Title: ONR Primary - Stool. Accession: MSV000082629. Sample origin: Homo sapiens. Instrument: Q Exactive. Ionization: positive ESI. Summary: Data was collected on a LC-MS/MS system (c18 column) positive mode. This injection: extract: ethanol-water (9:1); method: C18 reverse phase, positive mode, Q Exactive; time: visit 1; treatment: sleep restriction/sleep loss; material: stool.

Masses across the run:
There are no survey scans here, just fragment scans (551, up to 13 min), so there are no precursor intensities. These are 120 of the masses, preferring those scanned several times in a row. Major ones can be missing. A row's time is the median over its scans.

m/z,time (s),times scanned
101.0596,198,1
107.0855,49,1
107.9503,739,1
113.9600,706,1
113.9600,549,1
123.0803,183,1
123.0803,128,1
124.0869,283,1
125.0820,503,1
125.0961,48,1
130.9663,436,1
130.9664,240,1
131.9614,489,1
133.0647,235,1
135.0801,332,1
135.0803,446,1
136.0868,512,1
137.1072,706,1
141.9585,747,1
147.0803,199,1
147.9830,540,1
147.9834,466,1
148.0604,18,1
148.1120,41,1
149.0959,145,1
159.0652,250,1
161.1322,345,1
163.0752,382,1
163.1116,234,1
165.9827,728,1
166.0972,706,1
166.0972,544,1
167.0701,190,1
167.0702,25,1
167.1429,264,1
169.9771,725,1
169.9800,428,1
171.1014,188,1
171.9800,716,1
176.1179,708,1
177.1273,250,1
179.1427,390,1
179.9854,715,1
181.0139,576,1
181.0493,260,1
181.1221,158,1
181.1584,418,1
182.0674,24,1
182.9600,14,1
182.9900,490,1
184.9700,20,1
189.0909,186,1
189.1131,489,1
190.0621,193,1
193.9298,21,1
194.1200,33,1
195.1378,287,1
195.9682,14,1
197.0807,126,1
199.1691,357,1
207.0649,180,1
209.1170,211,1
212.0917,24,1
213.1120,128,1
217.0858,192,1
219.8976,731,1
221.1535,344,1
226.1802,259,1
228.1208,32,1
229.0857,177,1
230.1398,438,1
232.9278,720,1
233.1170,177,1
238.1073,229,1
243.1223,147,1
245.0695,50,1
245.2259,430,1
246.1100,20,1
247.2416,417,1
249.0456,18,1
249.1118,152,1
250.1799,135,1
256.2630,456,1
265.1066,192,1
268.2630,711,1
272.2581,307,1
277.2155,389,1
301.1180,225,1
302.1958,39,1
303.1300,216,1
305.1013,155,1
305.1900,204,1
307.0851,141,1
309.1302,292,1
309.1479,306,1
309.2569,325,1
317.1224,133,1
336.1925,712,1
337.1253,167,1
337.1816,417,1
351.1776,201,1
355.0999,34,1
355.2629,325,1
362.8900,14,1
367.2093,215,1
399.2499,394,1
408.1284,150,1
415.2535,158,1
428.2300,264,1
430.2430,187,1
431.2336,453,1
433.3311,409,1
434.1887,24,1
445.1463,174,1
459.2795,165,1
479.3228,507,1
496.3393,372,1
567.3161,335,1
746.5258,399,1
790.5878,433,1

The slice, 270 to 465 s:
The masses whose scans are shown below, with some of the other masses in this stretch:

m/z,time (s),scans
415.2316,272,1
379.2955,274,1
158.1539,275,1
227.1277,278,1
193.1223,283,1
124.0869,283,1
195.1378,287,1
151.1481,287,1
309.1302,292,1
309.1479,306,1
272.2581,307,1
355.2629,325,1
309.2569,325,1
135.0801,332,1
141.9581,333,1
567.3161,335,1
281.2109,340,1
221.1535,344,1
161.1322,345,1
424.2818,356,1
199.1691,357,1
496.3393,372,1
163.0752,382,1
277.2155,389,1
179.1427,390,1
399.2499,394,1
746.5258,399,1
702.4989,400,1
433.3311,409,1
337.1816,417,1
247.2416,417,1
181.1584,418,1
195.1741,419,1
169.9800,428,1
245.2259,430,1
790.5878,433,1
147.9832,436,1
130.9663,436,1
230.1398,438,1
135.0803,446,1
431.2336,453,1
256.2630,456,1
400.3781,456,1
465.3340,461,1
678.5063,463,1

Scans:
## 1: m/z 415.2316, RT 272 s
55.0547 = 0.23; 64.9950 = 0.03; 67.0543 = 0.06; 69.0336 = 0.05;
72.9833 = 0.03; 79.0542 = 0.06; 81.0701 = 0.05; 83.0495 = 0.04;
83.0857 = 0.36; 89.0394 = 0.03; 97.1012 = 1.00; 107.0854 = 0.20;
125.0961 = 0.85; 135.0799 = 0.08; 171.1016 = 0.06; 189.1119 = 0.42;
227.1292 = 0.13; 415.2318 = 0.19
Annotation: The ion is C21H35O8+.
Fragment ions: 55.0547 = C4H7+; 67.0543 = C5H7+; 69.0336 = C4H5O+; 79.0542 = C6H7+; 81.0701 = C6H9+; 83.0857 = C6H11+; 97.1012 = C7H13+; 107.0854 = C8H11+; 125.0961 = C8H13O+; 135.0799 = C9H11O+; 171.1016 = C9H15O3+; 189.1119 = C9H17O4+; 415.2318 = precursor

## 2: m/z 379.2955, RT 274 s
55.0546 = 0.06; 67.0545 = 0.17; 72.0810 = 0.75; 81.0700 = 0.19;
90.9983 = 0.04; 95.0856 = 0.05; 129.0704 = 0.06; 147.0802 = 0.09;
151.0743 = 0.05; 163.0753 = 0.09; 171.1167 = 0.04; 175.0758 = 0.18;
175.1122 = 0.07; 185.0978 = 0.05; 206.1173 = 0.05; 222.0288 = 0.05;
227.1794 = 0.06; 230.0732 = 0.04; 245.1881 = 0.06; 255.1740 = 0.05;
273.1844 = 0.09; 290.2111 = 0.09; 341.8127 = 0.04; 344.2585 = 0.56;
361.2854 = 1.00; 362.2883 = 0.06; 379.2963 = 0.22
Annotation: Likely formula C22H38N2O3 ([M+H]+, ion C22H39N2O3+).
Fragment ions: 55.0546 = C4H7+; 67.0545 = C5H7+; 72.0810 = C4H10N+; 81.0700 = C6H9+; 95.0856 = C7H11+; 129.0704 = C10H9+; 147.0802 = C10H11O+; 163.0753 = C10H11O2+; 171.1167 = C13H15+; 175.0758 = C11H11O2+; 175.1122 = C12H15O+; 206.1173 = C12H16NO2+; 290.2111 = C18H28NO2+ (loss of C4H11NO); 344.2585 = C22H34NO2+ (loss of H2O + NH3); 361.2854 = C22H37N2O2+ (loss of H2O); 379.2963 = precursor

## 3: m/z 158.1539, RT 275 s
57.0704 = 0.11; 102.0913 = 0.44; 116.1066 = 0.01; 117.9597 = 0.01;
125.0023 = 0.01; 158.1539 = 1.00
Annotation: Likely formula C9H19NO ([M+H]+, ion C9H20NO+).
Fragment ions: 57.0704 = C4H9+; 102.0913 = C5H12NO+ (loss of C4H8); 158.1539 = precursor

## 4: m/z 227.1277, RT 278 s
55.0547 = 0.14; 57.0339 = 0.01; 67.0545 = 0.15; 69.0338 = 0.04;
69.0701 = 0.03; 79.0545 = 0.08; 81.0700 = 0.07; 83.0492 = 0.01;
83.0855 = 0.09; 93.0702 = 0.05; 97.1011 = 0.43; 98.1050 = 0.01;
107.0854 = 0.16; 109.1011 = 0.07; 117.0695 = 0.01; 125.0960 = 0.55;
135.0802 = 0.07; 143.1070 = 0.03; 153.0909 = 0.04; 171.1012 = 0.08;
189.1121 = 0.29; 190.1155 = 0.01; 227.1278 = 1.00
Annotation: The ion is C12H19O4+.
Fragment ions: 55.0547 = C4H7+; 67.0545 = C5H7+; 69.0338 = C4H5O+; 69.0701 = C5H9+; 79.0545 = C6H7+; 81.0700 = C6H9+; 83.0855 = C6H11+; 93.0702 = C7H9+; 97.1011 = C7H13+; 107.0854 = C8H11+; 109.1011 = C8H13+; 125.0960 = C8H13O+; 135.0802 = C9H11O+ (loss of C3H8O3); 143.1070 = C8H15O2+ (loss of C4H4O2); 153.0909 = C9H13O2+ (loss of C3H6O2); 171.1012 = C9H15O3+ (loss of C3H4O); 189.1121 = C9H17O4+ (loss of C3H2); 227.1278 = precursor

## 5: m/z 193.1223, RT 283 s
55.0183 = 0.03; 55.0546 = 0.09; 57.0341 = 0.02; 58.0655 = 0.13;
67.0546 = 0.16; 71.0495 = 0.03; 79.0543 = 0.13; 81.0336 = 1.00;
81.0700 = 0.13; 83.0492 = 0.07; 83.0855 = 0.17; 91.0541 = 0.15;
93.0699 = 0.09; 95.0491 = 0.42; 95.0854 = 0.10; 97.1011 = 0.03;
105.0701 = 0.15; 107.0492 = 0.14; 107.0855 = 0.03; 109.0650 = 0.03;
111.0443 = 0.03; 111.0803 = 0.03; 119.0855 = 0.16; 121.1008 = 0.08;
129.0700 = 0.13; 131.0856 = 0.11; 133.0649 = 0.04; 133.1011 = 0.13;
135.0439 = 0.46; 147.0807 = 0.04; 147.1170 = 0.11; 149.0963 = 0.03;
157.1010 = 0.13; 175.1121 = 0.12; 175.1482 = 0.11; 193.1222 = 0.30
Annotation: The ion is C12H17O2+.
Fragment ions: 55.0546 = C4H7+; 67.0546 = C5H7+; 79.0543 = C6H7+; 81.0336 = C5H5O+; 81.0700 = C6H9+; 83.0492 = C5H7O+; 83.0855 = C6H11+; 91.0541 = C7H7+; 93.0699 = C7H9+; 95.0491 = C6H7O+ (loss of C6H10O); 95.0854 = C7H11+ (loss of C5H6O2); 105.0701 = C8H9+ (loss of C4H8O2); 107.0492 = C7H7O+ (loss of C5H10O); 119.0855 = C9H11+ (loss of C3H6O2); 121.1008 = C9H13+ (loss of C3H4O2); 129.0700 = C10H9+; 131.0856 = C10H11+ (loss of C2H6O2); 133.0649 = C9H9O+ (loss of C3H8O); 133.1011 = C10H13+ (loss of C2H4O2); 135.0439 = C8H7O2+ (loss of C4H10); 147.0807 = C10H11O+ (loss of C2H6O); 147.1170 = C11H15+ (loss of CH2O2); 157.1010 = C12H13+ (loss of 2 H2O); 175.1121 = C12H15O+ (loss of H2O); 193.1222 = precursor

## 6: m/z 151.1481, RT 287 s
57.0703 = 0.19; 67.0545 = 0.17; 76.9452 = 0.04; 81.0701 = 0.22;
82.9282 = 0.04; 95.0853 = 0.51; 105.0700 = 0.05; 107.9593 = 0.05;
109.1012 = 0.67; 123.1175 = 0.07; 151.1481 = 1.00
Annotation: The ion is C11H19+.
Fragment ions: 57.0703 = C4H9+ (loss of C7H10); 67.0545 = C5H7+ (loss of C6H12); 81.0701 = C6H9+ (loss of C5H10); 95.0853 = C7H11+ (loss of C4H8); 109.1012 = C8H13+ (loss of C3H6); 123.1175 = C9H15+ (loss of C2H4); 151.1481 = precursor

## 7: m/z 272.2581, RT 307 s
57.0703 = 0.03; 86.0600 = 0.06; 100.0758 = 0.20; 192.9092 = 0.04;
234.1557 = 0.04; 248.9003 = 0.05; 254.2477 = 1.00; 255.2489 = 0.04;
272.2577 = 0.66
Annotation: Likely formula C16H33NO2 ([M+H]+, ion C16H34NO2+).
Fragment ions: 86.0600 = C4H8NO+; 100.0758 = C5H10NO+; 254.2477 = C16H32NO+ (loss of H2O); 272.2577 = precursor
Ranked candidates for C16H33NO2 [M+H]+: CCCCCCCCCCCCN1CCOC(O)C1 (in silico) (0.11); other (0.89)

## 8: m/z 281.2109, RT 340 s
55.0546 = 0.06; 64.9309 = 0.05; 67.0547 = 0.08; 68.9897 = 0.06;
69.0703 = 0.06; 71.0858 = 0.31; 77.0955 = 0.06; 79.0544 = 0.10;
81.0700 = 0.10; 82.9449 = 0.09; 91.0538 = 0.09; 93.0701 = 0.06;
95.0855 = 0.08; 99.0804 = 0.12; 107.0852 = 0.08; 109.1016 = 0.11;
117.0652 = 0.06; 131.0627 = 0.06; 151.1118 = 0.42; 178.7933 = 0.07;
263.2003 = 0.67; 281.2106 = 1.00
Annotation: The ion is C17H29O3+.
Fragment ions: 55.0546 = C4H7+; 67.0547 = C5H7+; 69.0703 = C5H9+; 71.0858 = C5H11+; 79.0544 = C6H7+; 81.0700 = C6H9+; 91.0538 = C7H7+; 93.0701 = C7H9+; 95.0855 = C7H11+; 99.0804 = C6H11O+; 107.0852 = C8H11+; 109.1016 = C8H13+; 151.1118 = C10H15O+; 263.2003 = C17H27O2+ (loss of H2O); 281.2106 = precursor

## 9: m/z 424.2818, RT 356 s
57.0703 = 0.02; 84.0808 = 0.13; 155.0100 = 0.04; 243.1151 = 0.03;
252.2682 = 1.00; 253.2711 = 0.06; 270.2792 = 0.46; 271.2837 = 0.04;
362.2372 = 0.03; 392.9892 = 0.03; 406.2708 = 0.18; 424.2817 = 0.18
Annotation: Likely formula C20H42NO6P ([M+H]+, ion C20H43NO6P+). Class: Glycerophospholipids.
Fragment ions: 84.0808 = C5H10N+; 155.0100 = C3H8O5P+; 252.2682 = C17H34N+; 270.2792 = C17H36NO+; 406.2708 = C20H41NO5P+ (loss of H2O); 424.2817 = precursor

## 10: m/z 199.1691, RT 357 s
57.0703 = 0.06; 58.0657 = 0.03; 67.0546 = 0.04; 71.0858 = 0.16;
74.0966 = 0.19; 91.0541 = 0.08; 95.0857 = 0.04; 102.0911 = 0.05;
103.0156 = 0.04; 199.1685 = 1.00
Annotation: Likely formula C12H22O2 ([M+H]+, ion C12H23O2+).
Fragment ions: 57.0703 = C4H9+; 67.0546 = C5H7+; 71.0858 = C5H11+; 91.0541 = C7H7+; 95.0857 = C7H11+; 199.1685 = precursor
Ranked candidates for C12H22O2 [M+H]+: Allyl nonanoate, C=CCOC(=O)CCCCCCCC (0.41); other (0.59)

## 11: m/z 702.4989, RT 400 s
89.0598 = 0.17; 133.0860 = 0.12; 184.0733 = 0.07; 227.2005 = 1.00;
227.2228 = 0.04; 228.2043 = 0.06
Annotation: Likely CCCCCCCCCCCC(=O)OCCOCCOCCOCCOCCOCCOCCOCCOCCOCCOCCO or a close isomer (C34H68O13, [M+NH4]+). Class: Fatty Acyls.
Fragment ions: 89.0598 = C4H9O2+; 133.0860 = C6H13O3+; 227.2005 = C14H27O2+

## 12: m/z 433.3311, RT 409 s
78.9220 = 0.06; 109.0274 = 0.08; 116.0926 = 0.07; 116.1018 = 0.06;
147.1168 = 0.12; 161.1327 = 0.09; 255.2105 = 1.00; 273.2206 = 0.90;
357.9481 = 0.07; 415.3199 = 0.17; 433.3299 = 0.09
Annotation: The ion is C27H45O4+.
Fragment ions: 109.0274 = C6H5O2+; 147.1168 = C11H15+; 161.1327 = C12H17+; 255.2105 = C19H27+; 273.2206 = C19H29O+; 415.3199 = C27H43O3+ (loss of H2O); 433.3299 = precursor

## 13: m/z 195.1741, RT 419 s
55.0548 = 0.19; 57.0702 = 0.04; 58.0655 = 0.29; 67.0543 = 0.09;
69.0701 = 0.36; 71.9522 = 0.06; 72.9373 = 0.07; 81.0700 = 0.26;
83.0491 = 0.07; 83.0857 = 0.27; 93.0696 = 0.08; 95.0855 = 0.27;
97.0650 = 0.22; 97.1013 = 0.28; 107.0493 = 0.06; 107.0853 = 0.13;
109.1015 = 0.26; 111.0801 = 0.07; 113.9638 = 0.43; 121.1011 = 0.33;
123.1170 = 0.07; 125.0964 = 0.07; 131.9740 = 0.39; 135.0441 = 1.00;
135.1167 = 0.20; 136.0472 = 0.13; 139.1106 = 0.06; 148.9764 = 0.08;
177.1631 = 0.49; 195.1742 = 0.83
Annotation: The ion is C13H23O+.
Fragment ions: 55.0548 = C4H7+; 57.0702 = C4H9+; 67.0543 = C5H7+; 69.0701 = C5H9+; 81.0700 = C6H9+; 83.0491 = C5H7O+; 83.0857 = C6H11+; 93.0696 = C7H9+; 95.0855 = C7H11+; 97.0650 = C6H9O+ (loss of C7H14); 97.1013 = C7H13+ (loss of C6H10O); 107.0853 = C8H11+ (loss of C5H12O); 109.1015 = C8H13+ (loss of C5H10O); 111.0801 = C7H11O+ (loss of C6H12); 121.1011 = C9H13+ (loss of C4H10O); 123.1170 = C9H15+ (loss of C4H8O); 125.0964 = C8H13O+ (loss of C5H10); 135.1167 = C10H15+ (loss of C3H8O); 177.1631 = C13H21+ (loss of H2O); 195.1742 = precursor

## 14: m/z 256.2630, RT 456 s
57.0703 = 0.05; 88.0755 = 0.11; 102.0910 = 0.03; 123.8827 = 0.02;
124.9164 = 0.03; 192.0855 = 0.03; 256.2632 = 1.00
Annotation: Likely formula C16H33NO ([M+H]+, ion C16H34NO+).
Fragment ions: 57.0703 = C4H9+; 88.0755 = C4H10NO+; 102.0910 = C5H12NO+; 256.2632 = precursor
Ranked candidates for C16H33NO [M+H]+: Palmitamide, CCCCCCCCCCCCCCCC(N)=O (0.42); 4-Dodecylmorpholine, CCCCCCCCCCCCN1CCOCC1 (0.04); other (0.54)

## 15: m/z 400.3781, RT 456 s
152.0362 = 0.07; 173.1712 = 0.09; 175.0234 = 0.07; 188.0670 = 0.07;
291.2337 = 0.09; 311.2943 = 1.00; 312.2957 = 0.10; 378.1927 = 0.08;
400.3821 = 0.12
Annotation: The ion is C24H50NO3+.
Fragment ions: 311.2943 = C20H39O2+ (loss of C4H11NO); 400.3821 = precursor

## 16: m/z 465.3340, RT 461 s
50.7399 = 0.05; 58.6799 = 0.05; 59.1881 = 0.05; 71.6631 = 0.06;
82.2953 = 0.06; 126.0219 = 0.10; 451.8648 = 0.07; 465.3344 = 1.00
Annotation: The ion is C29H46NaO3+. Another ion of the same compound would help confirm this.

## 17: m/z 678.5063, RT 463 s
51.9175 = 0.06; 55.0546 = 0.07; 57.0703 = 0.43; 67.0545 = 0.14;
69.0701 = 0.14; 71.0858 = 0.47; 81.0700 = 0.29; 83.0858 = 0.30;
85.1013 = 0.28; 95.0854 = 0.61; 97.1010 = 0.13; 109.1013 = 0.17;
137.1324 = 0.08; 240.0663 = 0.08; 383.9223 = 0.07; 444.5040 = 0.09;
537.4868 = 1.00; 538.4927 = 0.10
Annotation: Level 3: PE 31:0 | C36H72NO8P | [M+H]+.
Fragment ions: 55.0546 = C4H7+; 57.0703 = C4H9+; 67.0545 = C5H7+; 69.0701 = C5H9+; 71.0858 = C5H11+; 81.0700 = C6H9+; 83.0858 = C6H11+; 85.1013 = C6H13+; 95.0854 = C7H11+; 97.1010 = C7H13+; 109.1013 = C8H13+; 137.1324 = C10H17+; 537.4868 = C34H65O4+

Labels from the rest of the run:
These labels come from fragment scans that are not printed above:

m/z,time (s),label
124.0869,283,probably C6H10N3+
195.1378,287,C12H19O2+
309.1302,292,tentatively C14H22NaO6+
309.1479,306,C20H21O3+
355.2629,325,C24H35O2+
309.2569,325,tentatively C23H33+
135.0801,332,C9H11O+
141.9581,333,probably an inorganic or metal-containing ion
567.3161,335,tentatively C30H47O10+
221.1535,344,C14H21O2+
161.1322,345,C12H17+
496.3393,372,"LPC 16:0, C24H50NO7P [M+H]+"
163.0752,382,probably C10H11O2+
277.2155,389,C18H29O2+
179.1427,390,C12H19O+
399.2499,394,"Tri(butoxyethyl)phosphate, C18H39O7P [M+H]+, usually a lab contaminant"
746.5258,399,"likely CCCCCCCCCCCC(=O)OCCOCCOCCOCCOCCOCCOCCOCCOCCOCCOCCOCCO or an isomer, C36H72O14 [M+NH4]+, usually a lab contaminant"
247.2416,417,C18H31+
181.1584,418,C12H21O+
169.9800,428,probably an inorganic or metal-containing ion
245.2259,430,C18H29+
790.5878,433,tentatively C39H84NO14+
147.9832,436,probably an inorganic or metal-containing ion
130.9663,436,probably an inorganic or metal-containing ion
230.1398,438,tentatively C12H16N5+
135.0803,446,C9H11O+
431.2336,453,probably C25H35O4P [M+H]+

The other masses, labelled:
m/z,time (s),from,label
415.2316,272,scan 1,C21H35O8+
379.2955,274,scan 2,probably C22H38N2O3 [M+H]+
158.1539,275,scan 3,probably C9H19NO [M+H]+
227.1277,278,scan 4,C12H19O4+
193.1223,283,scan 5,C12H17O2+
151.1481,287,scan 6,C11H19+
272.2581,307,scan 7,probably C16H33NO2 [M+H]+
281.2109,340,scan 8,C17H29O3+
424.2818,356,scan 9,probably C20H42NO6P [M+H]+
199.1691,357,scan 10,probably C12H22O2 [M+H]+
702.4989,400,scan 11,"likely CCCCCCCCCCCC(=O)OCCOCCOCCOCCOCCOCCOCCOCCOCCOCCOCCO or an isomer, C34H68O13 [M+NH4]+, usually a lab contaminant"
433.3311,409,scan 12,C27H45O4+
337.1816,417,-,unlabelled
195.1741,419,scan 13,C13H23O+
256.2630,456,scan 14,probably C16H33NO [M+H]+
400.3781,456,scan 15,C24H50NO3+
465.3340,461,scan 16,probably C29H46NaO3+
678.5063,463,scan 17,"PE 31:0, C36H72NO8P [M+H]+"